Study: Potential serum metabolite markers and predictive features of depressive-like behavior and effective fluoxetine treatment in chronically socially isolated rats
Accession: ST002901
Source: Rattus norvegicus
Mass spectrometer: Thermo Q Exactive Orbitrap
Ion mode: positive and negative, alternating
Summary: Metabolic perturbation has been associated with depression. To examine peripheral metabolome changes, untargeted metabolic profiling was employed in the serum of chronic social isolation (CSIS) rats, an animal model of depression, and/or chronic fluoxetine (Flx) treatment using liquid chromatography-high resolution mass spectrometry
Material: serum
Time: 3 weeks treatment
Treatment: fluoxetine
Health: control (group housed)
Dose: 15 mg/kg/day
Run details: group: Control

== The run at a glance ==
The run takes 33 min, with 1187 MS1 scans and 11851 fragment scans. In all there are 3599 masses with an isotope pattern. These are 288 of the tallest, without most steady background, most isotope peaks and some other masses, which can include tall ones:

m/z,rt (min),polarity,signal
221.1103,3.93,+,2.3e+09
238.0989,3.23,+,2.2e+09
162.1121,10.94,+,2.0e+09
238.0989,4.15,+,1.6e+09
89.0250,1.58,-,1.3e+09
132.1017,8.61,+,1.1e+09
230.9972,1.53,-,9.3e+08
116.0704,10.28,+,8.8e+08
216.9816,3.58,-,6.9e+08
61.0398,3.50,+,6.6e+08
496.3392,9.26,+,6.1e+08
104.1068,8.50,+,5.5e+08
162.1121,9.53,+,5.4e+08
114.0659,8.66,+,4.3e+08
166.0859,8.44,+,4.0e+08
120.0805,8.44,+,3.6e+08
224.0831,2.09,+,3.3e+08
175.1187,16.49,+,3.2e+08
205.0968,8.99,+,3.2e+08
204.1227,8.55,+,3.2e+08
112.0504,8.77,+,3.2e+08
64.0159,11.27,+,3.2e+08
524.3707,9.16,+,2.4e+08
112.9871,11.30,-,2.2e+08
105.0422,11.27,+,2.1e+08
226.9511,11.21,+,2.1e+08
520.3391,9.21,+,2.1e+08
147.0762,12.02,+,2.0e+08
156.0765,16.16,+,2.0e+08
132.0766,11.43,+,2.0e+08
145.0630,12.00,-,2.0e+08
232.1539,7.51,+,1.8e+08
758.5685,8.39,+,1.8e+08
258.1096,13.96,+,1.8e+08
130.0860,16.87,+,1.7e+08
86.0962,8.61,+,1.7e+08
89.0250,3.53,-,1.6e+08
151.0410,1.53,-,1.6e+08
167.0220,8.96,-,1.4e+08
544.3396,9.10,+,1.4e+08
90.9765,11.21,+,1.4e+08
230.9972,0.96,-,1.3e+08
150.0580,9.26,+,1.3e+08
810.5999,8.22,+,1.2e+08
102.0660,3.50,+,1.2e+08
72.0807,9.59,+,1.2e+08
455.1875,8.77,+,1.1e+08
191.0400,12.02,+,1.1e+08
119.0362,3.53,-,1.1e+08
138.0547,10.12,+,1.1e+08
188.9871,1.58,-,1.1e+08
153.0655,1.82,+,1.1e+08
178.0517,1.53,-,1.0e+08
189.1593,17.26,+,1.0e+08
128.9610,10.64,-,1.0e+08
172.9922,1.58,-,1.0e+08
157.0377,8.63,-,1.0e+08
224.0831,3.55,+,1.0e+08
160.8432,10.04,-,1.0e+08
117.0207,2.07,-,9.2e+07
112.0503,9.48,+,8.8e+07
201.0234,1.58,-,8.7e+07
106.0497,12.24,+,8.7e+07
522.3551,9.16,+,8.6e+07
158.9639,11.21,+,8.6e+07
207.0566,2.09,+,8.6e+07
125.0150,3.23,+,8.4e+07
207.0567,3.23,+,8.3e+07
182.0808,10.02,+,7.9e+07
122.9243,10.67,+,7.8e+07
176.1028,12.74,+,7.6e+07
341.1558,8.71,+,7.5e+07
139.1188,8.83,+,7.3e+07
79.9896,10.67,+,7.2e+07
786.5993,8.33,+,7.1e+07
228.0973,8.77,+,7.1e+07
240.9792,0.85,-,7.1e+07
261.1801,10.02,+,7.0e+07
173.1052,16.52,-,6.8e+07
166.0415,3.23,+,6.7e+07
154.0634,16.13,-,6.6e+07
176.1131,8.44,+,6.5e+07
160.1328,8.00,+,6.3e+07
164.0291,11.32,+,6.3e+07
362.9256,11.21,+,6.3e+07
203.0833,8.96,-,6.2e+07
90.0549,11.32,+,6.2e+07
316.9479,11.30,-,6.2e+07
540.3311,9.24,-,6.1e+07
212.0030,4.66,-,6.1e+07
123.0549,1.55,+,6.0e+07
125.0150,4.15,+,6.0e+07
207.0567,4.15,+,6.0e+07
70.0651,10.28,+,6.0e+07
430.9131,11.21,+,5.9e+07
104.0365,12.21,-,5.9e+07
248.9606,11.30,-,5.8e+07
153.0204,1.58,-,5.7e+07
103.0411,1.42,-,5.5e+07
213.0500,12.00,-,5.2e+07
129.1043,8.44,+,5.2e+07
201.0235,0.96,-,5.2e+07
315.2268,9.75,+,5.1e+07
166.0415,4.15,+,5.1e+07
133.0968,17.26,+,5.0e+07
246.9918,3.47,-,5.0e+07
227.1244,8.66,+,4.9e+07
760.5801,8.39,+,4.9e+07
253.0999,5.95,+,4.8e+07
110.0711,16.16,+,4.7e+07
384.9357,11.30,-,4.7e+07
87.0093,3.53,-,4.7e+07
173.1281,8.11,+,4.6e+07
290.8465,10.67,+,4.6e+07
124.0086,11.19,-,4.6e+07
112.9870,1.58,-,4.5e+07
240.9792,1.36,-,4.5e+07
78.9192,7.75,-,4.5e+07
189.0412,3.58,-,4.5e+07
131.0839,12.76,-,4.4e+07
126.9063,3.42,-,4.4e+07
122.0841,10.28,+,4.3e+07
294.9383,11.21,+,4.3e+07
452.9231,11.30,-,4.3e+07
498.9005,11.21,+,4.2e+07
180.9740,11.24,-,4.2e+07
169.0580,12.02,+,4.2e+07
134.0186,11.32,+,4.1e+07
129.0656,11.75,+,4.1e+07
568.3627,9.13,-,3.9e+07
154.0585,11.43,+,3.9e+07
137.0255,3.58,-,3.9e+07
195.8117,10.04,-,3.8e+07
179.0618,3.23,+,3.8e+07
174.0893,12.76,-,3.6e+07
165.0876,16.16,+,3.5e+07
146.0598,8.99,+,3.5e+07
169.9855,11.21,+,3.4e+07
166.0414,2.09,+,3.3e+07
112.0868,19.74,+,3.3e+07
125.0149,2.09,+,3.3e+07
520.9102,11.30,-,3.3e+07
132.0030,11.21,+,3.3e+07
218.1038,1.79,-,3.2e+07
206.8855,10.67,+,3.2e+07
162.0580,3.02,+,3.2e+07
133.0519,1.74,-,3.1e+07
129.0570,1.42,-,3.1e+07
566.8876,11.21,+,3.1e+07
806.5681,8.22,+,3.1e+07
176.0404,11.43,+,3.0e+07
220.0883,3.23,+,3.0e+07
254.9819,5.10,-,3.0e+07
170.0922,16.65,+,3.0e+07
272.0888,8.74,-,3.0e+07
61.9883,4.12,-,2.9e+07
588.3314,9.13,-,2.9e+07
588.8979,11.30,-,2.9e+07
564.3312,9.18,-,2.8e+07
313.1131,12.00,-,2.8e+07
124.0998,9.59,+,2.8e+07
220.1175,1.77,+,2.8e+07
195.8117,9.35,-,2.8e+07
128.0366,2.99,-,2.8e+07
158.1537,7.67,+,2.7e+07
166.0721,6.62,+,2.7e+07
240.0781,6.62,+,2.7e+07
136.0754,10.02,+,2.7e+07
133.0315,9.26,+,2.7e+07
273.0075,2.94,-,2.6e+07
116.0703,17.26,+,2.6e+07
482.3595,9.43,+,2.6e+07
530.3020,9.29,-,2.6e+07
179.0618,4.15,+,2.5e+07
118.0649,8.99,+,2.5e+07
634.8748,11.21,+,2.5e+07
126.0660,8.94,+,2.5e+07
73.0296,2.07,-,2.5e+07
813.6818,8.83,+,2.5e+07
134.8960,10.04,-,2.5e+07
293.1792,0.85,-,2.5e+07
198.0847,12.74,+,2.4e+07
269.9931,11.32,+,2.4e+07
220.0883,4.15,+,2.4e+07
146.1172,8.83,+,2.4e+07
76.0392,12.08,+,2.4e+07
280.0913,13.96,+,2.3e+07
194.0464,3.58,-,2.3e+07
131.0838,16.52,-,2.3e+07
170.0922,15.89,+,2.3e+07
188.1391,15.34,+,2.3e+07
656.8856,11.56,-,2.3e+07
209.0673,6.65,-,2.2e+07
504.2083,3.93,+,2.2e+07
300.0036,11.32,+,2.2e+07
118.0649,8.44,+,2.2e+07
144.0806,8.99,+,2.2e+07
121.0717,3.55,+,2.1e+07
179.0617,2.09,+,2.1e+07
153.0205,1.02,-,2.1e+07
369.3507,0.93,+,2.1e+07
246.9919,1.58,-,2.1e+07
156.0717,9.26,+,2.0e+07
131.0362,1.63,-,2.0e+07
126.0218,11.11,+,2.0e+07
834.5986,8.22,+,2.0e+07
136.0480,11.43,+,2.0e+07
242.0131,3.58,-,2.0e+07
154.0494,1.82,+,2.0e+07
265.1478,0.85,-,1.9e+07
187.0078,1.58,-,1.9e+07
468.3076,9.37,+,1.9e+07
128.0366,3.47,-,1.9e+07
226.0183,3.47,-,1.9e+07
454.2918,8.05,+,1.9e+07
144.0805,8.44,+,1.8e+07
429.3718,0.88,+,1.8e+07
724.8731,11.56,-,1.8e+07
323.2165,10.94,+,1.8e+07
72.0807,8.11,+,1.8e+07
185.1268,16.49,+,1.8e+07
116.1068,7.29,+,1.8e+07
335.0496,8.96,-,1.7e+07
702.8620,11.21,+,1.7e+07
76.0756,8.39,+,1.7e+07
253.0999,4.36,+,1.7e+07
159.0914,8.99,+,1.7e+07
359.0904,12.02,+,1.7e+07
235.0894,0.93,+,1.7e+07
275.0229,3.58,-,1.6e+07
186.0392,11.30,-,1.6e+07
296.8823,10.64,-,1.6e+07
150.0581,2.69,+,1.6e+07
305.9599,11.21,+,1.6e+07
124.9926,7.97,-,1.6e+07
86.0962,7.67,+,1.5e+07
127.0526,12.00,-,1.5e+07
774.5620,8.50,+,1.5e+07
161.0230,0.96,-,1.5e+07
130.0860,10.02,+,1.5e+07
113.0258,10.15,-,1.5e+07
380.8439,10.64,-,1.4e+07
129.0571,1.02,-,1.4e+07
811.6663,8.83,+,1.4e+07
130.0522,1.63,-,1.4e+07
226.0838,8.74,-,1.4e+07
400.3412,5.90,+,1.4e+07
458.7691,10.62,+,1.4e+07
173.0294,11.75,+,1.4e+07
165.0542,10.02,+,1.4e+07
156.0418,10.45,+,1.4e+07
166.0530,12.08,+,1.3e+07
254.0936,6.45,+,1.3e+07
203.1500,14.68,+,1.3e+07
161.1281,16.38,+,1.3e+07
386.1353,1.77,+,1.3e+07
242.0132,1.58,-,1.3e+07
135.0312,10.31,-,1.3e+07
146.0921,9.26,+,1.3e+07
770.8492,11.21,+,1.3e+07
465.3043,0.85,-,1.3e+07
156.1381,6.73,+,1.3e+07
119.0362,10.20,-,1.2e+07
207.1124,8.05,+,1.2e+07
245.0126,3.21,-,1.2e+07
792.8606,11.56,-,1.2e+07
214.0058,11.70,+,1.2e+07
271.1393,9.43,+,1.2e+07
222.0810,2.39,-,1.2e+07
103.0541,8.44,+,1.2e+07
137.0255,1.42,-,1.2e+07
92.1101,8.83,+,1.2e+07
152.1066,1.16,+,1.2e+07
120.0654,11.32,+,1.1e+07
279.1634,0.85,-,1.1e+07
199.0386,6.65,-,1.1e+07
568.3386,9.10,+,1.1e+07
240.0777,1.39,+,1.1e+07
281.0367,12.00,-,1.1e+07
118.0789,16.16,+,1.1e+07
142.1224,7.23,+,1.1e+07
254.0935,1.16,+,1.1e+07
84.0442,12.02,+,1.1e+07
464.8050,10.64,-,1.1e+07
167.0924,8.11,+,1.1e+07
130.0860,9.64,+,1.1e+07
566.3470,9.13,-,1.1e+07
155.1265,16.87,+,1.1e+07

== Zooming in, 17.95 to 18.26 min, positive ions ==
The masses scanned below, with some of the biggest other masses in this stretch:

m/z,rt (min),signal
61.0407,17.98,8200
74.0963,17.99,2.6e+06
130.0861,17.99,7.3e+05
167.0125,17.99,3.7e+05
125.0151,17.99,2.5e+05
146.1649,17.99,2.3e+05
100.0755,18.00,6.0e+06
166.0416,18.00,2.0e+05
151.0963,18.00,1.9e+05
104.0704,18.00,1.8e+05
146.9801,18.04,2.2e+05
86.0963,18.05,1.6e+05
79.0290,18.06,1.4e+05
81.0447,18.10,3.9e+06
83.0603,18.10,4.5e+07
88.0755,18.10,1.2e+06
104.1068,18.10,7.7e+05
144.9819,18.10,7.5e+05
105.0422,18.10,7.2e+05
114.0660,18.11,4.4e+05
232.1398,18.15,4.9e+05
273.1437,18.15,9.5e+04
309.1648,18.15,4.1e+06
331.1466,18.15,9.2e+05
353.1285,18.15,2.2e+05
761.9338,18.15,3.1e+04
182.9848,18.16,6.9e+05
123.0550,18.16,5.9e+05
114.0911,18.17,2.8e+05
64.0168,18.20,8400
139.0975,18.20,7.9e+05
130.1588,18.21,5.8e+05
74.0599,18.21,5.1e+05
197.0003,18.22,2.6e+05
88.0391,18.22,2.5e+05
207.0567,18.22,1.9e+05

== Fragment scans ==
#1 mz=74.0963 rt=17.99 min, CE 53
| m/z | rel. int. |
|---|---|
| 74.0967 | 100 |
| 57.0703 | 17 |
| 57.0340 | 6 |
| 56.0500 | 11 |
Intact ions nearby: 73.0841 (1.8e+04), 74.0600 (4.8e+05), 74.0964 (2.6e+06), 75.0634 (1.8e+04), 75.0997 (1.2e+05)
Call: Composition C4H12N+; not identified further. Estimated probability 1.00.
Fragment ions: 57.0703: C4H9+ (loss of NH3); 74.0967: C4H12N+ (precursor)

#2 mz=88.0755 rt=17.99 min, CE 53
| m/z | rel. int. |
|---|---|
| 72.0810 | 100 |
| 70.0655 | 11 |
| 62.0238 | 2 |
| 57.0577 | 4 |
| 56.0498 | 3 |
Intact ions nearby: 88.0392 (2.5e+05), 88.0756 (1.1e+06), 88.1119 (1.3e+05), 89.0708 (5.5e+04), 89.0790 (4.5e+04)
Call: C4H10NO+; most likely C4H9NO as [M+H]+. No structure assigned.

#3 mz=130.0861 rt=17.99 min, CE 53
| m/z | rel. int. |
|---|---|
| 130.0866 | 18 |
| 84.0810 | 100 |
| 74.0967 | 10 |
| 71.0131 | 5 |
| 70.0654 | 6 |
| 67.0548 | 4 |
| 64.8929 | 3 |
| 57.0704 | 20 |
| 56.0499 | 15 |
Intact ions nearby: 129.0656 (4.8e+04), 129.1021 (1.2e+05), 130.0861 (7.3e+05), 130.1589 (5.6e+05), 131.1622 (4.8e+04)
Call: Composition C6H12NO2+; not identified further. Estimated probability 1.00.
Fragment ions: 56.0499: C3H6N+ (loss of C3H6O2); 57.0704: C4H9+ (loss of C2H3NO2); 70.0654: C4H8N+ (loss of C2H4O2); 71.0131: C3H3O2+ (loss of C3H9N); 74.0967: C4H12N+ (loss of C2O2); 84.0810: C5H10N+ (loss of CH2O2); 130.0866: C6H12NO2+ (precursor)

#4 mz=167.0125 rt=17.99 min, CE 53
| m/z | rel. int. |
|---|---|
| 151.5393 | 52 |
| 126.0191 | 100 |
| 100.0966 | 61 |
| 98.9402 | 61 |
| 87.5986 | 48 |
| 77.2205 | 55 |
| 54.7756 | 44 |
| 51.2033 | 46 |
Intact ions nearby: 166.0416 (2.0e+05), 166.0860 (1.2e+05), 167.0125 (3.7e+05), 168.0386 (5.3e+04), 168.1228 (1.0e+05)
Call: Likely inorganic or metal-containing ion. This scan alone may not settle the call. Estimated probability 0.78.

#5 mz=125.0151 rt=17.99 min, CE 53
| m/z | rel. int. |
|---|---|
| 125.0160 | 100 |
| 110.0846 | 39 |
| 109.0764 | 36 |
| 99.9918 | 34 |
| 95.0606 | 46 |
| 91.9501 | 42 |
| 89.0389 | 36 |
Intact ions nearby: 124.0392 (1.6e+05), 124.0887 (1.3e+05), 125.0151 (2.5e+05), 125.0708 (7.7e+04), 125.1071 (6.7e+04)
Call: Composition C7H6Cl+; not identified further. This scan alone may not settle the call.

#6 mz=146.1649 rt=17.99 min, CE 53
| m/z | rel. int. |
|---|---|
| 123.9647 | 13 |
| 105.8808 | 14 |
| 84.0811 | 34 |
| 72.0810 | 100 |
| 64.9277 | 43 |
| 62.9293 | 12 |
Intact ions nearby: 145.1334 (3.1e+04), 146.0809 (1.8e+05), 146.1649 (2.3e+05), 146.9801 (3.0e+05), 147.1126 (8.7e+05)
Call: Composition C7H20N3+; not identified further. This scan alone may not settle the call. Much of the strong signal is not assigned to this ion. The spectrum may be mixed.

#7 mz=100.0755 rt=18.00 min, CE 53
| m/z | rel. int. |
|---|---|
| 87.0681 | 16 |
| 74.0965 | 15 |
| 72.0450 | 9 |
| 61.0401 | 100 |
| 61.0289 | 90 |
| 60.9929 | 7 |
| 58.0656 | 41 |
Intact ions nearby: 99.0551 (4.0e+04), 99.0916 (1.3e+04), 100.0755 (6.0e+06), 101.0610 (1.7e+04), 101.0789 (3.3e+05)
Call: Composition C5H10NO+; not identified further. This scan alone may not settle the call. Much of the strong signal is not assigned to this ion.

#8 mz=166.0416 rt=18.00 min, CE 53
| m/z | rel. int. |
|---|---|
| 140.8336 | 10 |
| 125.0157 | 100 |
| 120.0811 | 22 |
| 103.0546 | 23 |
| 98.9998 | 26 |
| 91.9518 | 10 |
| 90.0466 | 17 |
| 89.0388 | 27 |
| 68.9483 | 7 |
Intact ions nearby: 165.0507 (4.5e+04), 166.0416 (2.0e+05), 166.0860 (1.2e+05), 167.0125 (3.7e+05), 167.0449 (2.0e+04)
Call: Composition C9H9ClN+; not identified further. Estimated probability 0.99.
Fragment ions: 89.0388: C7H5+ (loss of C2H4ClN); 90.0466: C7H6+•; 98.9998: C5H4Cl+ (loss of C4H5N); 103.0546: C8H7+ (loss of CH2ClN); 125.0157: C7H6Cl+ (loss of C2H3N)

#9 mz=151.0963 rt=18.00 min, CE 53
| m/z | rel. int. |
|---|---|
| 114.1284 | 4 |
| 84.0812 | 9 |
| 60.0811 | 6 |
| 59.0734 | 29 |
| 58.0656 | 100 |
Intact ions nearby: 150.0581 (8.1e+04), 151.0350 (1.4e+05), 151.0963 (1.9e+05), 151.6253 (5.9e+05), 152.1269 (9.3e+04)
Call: Best ion formula, uncertain: C6H15O4+. This scan alone may not settle the call. Much of the strong signal is not assigned to this ion.

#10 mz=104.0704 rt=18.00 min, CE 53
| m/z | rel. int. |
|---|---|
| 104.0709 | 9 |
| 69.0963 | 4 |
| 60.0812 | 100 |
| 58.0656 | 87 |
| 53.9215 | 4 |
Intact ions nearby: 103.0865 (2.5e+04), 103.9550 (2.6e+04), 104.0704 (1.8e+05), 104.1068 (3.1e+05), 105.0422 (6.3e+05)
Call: C4H10NO2+; most likely C4H9NO2 as [M+H]+. No structure assigned. Estimated probability 0.89. The spectrum may be mixed.
Fragment ions: 58.0656: C3H8N+ (loss of CH2O2); 60.0812: C3H10N+ (loss of CO2); 104.0709: C4H10NO2+ (precursor)
Structure candidates for C4H9NO2 [M+H]+, most likely first: N-Ethylglycine, CCNCC(=O)O, p=0.29; Dimethylglycine, CN(C)CC(=O)O, p=0.09; 3-amino-1-hydroxybutan-2-one, CC(N)C(=O)CO, p=0.05; none of these, p=0.57

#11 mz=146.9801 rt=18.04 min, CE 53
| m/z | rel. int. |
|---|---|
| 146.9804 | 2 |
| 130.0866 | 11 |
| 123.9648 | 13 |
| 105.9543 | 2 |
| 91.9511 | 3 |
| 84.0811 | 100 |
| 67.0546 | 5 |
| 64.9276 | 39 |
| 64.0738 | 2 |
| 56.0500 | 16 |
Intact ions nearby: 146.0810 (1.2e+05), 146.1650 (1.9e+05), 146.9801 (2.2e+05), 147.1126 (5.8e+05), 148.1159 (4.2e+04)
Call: Formula: undetermined. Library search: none. The spectrum may be mixed.

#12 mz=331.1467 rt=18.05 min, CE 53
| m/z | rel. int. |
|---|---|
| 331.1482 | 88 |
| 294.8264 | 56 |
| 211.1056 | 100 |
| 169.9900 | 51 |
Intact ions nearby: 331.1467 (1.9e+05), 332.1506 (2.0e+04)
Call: Best ion formula, uncertain: C12H24N2NaO7+.

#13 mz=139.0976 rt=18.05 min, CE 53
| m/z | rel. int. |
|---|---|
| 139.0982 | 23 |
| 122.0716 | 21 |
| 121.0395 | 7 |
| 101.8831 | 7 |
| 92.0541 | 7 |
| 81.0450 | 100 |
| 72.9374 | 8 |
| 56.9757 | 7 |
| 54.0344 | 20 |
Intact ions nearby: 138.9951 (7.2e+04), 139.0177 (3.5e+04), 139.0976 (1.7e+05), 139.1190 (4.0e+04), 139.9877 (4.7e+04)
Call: Composition C6H11N4+; not identified further. Estimated probability 1.00.
Fragment ions: 54.0344: C3H4N+ (loss of C3H7N3); 81.0450: C4H5N2+ (loss of C2H6N2); 122.0716: C6H8N3+ (loss of NH3); 139.0982: C6H11N4+ (precursor)

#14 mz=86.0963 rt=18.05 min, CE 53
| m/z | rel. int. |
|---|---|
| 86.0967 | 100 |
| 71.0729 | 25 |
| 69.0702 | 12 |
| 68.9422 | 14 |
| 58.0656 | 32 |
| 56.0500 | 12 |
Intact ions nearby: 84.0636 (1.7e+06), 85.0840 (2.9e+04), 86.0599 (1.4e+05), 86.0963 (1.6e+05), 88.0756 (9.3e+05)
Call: C5H12N+; most likely C5H11N as [M+H]+. No structure assigned. Estimated probability 0.72. Likely class: Organonitrogen compounds.
Fragment ions: 56.0500: C3H6N+ (loss of C2H6); 58.0656: C3H8N+ (loss of C2H4); 69.0702: C5H9+ (loss of NH3); 86.0967: C5H12N+ (precursor)
Structure candidates, most likely first: N,N-dimethylcyclopropanamine, CN(C)C1CC1 as [M+H]+, p=0.22; 2-ethyl-2-methylaziridine, CCC1(C)CN1 as [M+H]+, p=0.06; 1-(dimethylamino)propan-2-ol, CC(O)CN(C)C as [M+H-H2O]+, p=0.05; none of these, p=0.67

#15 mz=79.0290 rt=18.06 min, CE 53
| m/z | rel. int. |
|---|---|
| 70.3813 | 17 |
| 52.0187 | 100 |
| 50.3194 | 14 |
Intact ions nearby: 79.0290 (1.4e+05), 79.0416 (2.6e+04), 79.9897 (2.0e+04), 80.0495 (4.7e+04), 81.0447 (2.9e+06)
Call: C4H3N2+; most likely C4H2N2 as [M+H]+. No structure assigned. This scan alone may not settle the call. Estimated probability 0.79.
Fragment ions: 52.0187: C3H2N+ (loss of HCN)

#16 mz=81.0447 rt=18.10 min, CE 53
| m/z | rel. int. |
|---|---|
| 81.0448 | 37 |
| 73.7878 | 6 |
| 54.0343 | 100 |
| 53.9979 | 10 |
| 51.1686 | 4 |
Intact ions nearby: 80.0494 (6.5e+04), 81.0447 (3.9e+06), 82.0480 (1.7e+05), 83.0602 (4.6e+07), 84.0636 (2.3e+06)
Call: Composition C4H5N2+; not identified further. May be an in-source fragment. Estimated probability 0.98.
Fragment ions: 54.0343: C3H4N+ (loss of HCN); 81.0448: C4H5N2+ (precursor)

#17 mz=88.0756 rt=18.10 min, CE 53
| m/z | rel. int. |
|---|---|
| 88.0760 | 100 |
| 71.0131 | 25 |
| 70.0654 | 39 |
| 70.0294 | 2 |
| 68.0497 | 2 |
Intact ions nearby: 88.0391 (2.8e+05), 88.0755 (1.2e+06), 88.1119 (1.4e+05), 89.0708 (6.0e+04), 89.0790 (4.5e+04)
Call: C4H10NO+; most likely C4H9NO as [M+H]+. No structure assigned. Estimated probability 0.93.
Fragment ions: 70.0654: C4H8N+ (loss of H2O); 88.0760: C4H10NO+ (precursor)
Structure candidates for C4H9NO [M+H]+, most likely first: 2-(1-Aziridinyl)ethanol, OCCN1CC1, p=0.17; pyrrolidin-3-ol, OC1CCNC1, p=0.06; Morpholine, C1COCCN1, p=0.06; 3-aminobutan-2-one, CC(=O)C(C)N, p=0.04; none of these, p=0.67

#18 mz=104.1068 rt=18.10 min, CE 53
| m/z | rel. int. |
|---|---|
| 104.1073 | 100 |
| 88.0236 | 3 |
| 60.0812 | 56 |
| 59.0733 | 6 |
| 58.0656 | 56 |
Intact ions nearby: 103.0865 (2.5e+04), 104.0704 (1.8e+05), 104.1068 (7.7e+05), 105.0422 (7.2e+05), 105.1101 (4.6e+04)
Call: Tentatively Choline, C[N+](C)(C)CCO (C5H14NO, [M]+). Estimated probability 0.59.
Fragment ions: 58.0656: C3H8N+ (loss of C2H6O); 60.0812: C3H10N+ (loss of C2H4O); 104.1073: C5H14NO+ (precursor)
Structure candidates for C5H14NO [M]+, most likely first: Choline, C[N+](C)(C)CCO, p=0.59; none of these, p=0.41

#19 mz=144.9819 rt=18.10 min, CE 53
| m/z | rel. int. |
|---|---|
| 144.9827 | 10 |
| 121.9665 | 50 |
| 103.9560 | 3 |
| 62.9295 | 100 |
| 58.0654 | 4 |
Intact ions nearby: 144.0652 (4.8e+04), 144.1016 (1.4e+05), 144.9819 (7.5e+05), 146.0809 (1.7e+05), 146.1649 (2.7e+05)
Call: Likely inorganic or metal-containing ion. Estimated probability 0.80.

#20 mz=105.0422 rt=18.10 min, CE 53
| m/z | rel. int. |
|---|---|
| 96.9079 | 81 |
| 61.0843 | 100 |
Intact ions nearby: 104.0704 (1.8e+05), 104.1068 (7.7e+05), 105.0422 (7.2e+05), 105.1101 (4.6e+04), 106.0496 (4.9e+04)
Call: Composition C4H6N2Na+; not identified further. Another ion of the same compound would help confirm this.

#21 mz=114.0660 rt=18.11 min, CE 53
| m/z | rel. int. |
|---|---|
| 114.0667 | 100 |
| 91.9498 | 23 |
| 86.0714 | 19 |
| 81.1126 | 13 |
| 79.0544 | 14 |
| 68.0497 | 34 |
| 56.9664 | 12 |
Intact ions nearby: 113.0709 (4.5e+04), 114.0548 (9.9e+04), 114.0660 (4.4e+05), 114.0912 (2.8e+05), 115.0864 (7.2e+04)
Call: Composition C4H8N3O+; not identified further. This scan alone may not settle the call.

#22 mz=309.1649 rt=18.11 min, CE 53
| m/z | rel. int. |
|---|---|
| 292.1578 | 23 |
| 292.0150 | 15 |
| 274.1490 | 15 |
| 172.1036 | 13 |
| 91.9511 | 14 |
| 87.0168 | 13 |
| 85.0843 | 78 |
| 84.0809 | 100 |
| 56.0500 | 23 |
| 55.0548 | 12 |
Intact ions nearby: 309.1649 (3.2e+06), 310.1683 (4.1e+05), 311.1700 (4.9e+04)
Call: Elutes with scan 12, and the two masses fit one molecule, C12H24N2O7, as [M+Na]+ there and [M+H]+ here. That would make the ion C12H25N2O7+.

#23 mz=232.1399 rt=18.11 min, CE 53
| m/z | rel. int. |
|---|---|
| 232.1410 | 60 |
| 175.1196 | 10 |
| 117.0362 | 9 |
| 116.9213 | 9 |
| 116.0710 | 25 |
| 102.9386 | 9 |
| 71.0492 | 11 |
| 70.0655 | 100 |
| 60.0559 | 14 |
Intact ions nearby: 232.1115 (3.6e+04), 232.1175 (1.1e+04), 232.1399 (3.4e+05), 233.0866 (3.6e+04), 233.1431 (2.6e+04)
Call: C8H18N5O3+; most likely C8H17N5O3 as [M+H]+. No structure assigned. Estimated probability 0.95. Likely class: Carboxylic acids and derivatives.
Fragment ions: 70.0655: C4H8N+; 71.0492: C4H7O+; 116.0710: C5H10NO2+; 175.1196: C6H15N4O2+ (loss of C2H3NO); 232.1410: C8H18N5O3+ (precursor)

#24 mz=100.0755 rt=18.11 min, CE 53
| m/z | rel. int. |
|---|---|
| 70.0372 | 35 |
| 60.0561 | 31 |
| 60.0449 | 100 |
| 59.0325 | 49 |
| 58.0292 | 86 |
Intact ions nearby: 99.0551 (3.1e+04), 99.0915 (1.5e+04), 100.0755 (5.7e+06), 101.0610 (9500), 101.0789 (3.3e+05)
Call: Composition C5H10NO+; not identified further. Estimated probability 1.00.
Fragment ions: 58.0292: C2H4NO+ (loss of C3H6); 60.0449: C2H6NO+ (loss of C3H4)

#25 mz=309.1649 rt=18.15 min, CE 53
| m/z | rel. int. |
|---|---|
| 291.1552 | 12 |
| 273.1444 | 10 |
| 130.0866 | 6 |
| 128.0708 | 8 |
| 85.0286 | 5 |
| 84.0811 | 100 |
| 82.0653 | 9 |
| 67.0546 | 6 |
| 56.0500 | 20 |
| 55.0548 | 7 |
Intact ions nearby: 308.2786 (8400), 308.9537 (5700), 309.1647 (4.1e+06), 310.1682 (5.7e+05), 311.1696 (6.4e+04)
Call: Comes out with scan 12, and the two masses fit one molecule, C12H24N2O7, as [M+Na]+ there and [M+H]+ here. Tentatively fructosyl-lysine, NC(CCCCNCC(=O)C(O)C(O)C(O)CO)C(=O)O (C12H24N2O7, [M+H]+). Estimated probability 0.69. Likely class: Carboxylic acids and derivatives.
Fragment ions: 55.0548: C4H7+; 56.0500: C3H6N+; 67.0546: C5H7+; 82.0653: C5H8N+; 84.0811: C5H10N+; 85.0286: C4H5O2+; 128.0708: C6H10NO2+; 130.0866: C6H12NO2+; 273.1444: C12H21N2O5+ (loss of 2 H2O); 291.1552: C12H23N2O6+ (loss of H2O)
Structure candidates for C12H24N2O7 [M+H]+, most likely first: fructosyl-lysine, NC(CCCCNCC(=O)C(O)C(O)C(O)CO)C(=O)O, p=0.69; none of these, p=0.31

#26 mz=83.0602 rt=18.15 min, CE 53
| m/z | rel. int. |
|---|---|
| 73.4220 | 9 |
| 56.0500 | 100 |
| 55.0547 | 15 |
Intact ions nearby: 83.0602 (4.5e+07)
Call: C4H7N2+; most likely C4H6N2 as [M+H]+. No structure assigned. This scan alone may not settle the call. Estimated probability 0.90.
Fragment ions: 56.0500: C3H6N+ (loss of HCN)
Structure candidates for C4H6N2 [M+H]+, most likely first: Fomepizole, Cc1cn[nH]c1, p=0.34; 4-methylimidazole, Cc1cnc[nH]1, p=0.06; none of these, p=0.60

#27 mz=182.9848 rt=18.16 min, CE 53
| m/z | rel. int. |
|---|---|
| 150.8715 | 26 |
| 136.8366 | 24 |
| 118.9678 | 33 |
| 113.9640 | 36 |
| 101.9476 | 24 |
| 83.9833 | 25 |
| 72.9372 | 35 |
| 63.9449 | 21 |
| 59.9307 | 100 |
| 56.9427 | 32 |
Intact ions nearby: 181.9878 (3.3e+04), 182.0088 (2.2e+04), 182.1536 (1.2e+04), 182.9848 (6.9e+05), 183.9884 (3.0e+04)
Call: Likely inorganic or metal-containing ion. Estimated probability 0.80.

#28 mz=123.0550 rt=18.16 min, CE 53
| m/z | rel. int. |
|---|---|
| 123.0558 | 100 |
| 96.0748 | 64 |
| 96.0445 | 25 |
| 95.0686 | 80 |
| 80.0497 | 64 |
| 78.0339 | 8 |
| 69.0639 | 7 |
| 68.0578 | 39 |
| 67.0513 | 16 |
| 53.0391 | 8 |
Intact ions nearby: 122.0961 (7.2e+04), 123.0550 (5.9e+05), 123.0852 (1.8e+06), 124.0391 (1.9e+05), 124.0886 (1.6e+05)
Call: Composition C6H7N2O+; not identified further. The spectrum may be mixed.

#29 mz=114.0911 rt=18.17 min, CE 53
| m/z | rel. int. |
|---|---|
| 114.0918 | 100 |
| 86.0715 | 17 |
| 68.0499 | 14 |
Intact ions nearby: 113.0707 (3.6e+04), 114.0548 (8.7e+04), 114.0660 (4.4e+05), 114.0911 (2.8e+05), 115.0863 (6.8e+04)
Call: C6H12NO+; most likely C6H11NO as [M+H]+. No structure assigned. The spectrum may be mixed.

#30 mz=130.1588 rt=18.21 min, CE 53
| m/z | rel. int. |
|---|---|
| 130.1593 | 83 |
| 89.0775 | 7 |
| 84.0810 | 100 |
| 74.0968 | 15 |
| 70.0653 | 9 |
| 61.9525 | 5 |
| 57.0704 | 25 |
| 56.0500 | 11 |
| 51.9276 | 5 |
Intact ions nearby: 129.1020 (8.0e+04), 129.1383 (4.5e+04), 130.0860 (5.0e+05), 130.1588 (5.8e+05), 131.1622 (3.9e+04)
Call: Best ion formula, uncertain: C8H20N+. The spectrum may be mixed.

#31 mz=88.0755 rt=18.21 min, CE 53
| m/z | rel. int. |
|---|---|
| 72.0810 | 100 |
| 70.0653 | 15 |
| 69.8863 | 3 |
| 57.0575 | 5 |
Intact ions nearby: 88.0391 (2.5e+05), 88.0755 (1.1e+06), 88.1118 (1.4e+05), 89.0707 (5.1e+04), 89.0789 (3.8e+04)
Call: C4H10NO+; most likely C4H9NO as [M+H]+. No structure assigned.

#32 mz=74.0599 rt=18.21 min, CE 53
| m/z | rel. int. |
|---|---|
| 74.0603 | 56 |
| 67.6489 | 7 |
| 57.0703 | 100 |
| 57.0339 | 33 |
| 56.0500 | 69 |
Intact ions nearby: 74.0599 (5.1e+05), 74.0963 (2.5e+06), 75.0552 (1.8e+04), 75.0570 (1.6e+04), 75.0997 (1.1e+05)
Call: C3H8NO+; most likely C3H7NO as [M+H]+. No structure assigned. Estimated probability 0.88. The spectrum may be mixed.
Fragment ions: 56.0500: C3H6N+ (loss of H2O); 57.0339: C3H5O+ (loss of NH3); 74.0603: C3H8NO+ (precursor)
Structure candidates for C3H7NO [M+H]+, most likely first: Aminoacetone, CC(=O)CN, p=0.51; none of these, p=0.49

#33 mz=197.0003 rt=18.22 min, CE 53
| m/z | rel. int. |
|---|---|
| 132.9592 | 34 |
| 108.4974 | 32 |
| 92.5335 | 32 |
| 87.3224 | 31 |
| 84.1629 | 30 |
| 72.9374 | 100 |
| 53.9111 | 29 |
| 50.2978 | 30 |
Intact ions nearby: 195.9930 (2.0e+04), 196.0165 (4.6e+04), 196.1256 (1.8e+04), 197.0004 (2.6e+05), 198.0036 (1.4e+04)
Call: Reads as iron adduct ion (FeC6H9N2O2+). This scan alone may not settle the call. Estimated probability 0.77.

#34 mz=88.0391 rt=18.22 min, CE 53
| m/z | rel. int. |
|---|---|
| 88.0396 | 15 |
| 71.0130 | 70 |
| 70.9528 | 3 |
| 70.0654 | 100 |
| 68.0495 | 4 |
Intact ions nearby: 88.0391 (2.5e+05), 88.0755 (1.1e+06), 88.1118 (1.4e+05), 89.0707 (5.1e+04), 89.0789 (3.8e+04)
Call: Composition C3H6NO2+; not identified further. The spectrum may be mixed.

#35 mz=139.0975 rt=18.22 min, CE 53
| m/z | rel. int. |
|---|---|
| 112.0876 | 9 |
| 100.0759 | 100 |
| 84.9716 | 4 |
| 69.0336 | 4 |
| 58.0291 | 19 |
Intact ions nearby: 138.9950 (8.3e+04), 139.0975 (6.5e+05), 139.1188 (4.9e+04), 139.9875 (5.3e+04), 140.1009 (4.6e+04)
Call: Composition C6H11N4+; not identified further. This scan alone may not settle the call. Much of the strong signal is not assigned to this ion.

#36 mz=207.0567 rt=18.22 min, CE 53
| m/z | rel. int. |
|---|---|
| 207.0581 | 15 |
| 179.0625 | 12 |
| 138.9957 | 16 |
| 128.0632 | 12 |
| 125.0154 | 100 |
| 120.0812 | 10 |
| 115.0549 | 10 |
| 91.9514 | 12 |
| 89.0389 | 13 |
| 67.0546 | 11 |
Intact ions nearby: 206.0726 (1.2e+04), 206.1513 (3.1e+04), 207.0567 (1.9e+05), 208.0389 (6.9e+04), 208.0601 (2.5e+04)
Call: Mass differences fit CO to 179.0625, C5H8 to 138.9957. Formula candidates: C12H12ClO+, score 0.93. Assuming C12H12ClO+: peaks explained: 179.0625 C11H12Cl+, 138.9957 C7H4ClO+, 125.0154 C7H6Cl+, 115.0549 C9H7+, 89.0389 C7H5+, 67.0546 C5H7+. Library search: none.

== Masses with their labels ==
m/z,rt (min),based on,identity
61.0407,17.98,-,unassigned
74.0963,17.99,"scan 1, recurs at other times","C4H12N+ (perhaps background, or a peak's tail)"
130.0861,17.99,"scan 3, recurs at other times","C6H12NO2+ (perhaps background, or a peak's tail)"
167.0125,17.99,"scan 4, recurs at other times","probably an inorganic or metal-containing ion (perhaps background, or a peak's tail)"
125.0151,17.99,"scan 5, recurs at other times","probably C7H6Cl+ (perhaps background, or a peak's tail)"
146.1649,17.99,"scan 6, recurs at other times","probably C7H20N3+ (the spectrum may be mixed) (perhaps background, or a peak's tail)"
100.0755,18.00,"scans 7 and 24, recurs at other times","probably C5H10NO+ (the spectrum may be mixed) (perhaps background, or a peak's tail)"
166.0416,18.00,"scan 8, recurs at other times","C9H9ClN+ (perhaps background, or a peak's tail)"
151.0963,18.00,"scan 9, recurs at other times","tentatively C6H15O4+ (the spectrum may be mixed) (perhaps background, or a peak's tail)"
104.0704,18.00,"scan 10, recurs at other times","probably C4H9NO2 [M+H]+ (the spectrum may be mixed) (perhaps background, or a peak's tail)"
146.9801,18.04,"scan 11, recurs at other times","unassigned (perhaps background, or a peak's tail)"
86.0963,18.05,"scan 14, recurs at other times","probably C5H11N [M+H]+ (perhaps background, or a peak's tail)"
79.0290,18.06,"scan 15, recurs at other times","probably C4H2N2 [M+H]+ (perhaps background, or a peak's tail)"
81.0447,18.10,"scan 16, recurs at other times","C4H5N2+ (perhaps background, or a peak's tail)"
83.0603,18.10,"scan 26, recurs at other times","probably C4H6N2 [M+H]+ (perhaps background, or a peak's tail)"
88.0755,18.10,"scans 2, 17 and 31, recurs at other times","probably C4H9NO [M+H]+ (perhaps background, or a peak's tail)"
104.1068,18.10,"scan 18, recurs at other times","tentatively Choline, C5H14NO [M]+ (perhaps background, or a peak's tail)"
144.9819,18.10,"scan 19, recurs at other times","probably an inorganic or metal-containing ion (perhaps background, or a peak's tail)"
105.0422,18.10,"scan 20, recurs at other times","probably C4H6N2Na+ (perhaps background, or a peak's tail)"
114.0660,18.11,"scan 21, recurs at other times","probably C4H8N3O+ (perhaps background, or a peak's tail)"
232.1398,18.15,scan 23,probably C8H17N5O3 [M+H]+
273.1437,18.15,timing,probably [M+H-2H2O]+ of the molecule that gives 309.1648 (tentatively fructosyl-lysine)
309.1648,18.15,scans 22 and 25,"tentatively fructosyl-lysine, C12H24N2O7 [M+H]+"
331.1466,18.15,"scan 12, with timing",probably [M+Na]+ of the molecule that gives 309.1648 (tentatively fructosyl-lysine)
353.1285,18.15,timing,probably [M+2Na-H]+ of the molecule that gives 309.1648 (tentatively fructosyl-lysine)
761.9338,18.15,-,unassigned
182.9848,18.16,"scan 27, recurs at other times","probably an inorganic or metal-containing ion (perhaps background, or a peak's tail)"
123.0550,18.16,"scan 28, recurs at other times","probably C6H7N2O+ (the spectrum may be mixed) (perhaps background, or a peak's tail)"
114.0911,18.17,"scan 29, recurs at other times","probably C6H11NO [M+H]+ (the spectrum may be mixed) (perhaps background, or a peak's tail)"
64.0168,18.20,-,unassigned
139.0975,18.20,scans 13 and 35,C6H11N4+
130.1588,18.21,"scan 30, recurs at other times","tentatively C8H20N+ (the spectrum may be mixed) (perhaps background, or a peak's tail)"
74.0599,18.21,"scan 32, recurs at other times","probably C3H7NO [M+H]+ (the spectrum may be mixed) (perhaps background, or a peak's tail)"
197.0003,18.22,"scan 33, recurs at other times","probably an iron adduct ion (perhaps background, or a peak's tail)"
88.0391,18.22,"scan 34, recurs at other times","probably C3H6NO2+ (the spectrum may be mixed) (perhaps background, or a peak's tail)"
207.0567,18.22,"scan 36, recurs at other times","unassigned (perhaps background, or a peak's tail)"

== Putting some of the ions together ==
- At 18.15 min, 4 masses probably come from one molecule, tentatively fructosyl-lysine (C12H24N2O7): 309.1648 [M+H]+, 331.1466 [M+Na]+, 273.1437 [M+H-2H2O]+ and 353.1285 [M+2Na-H]+.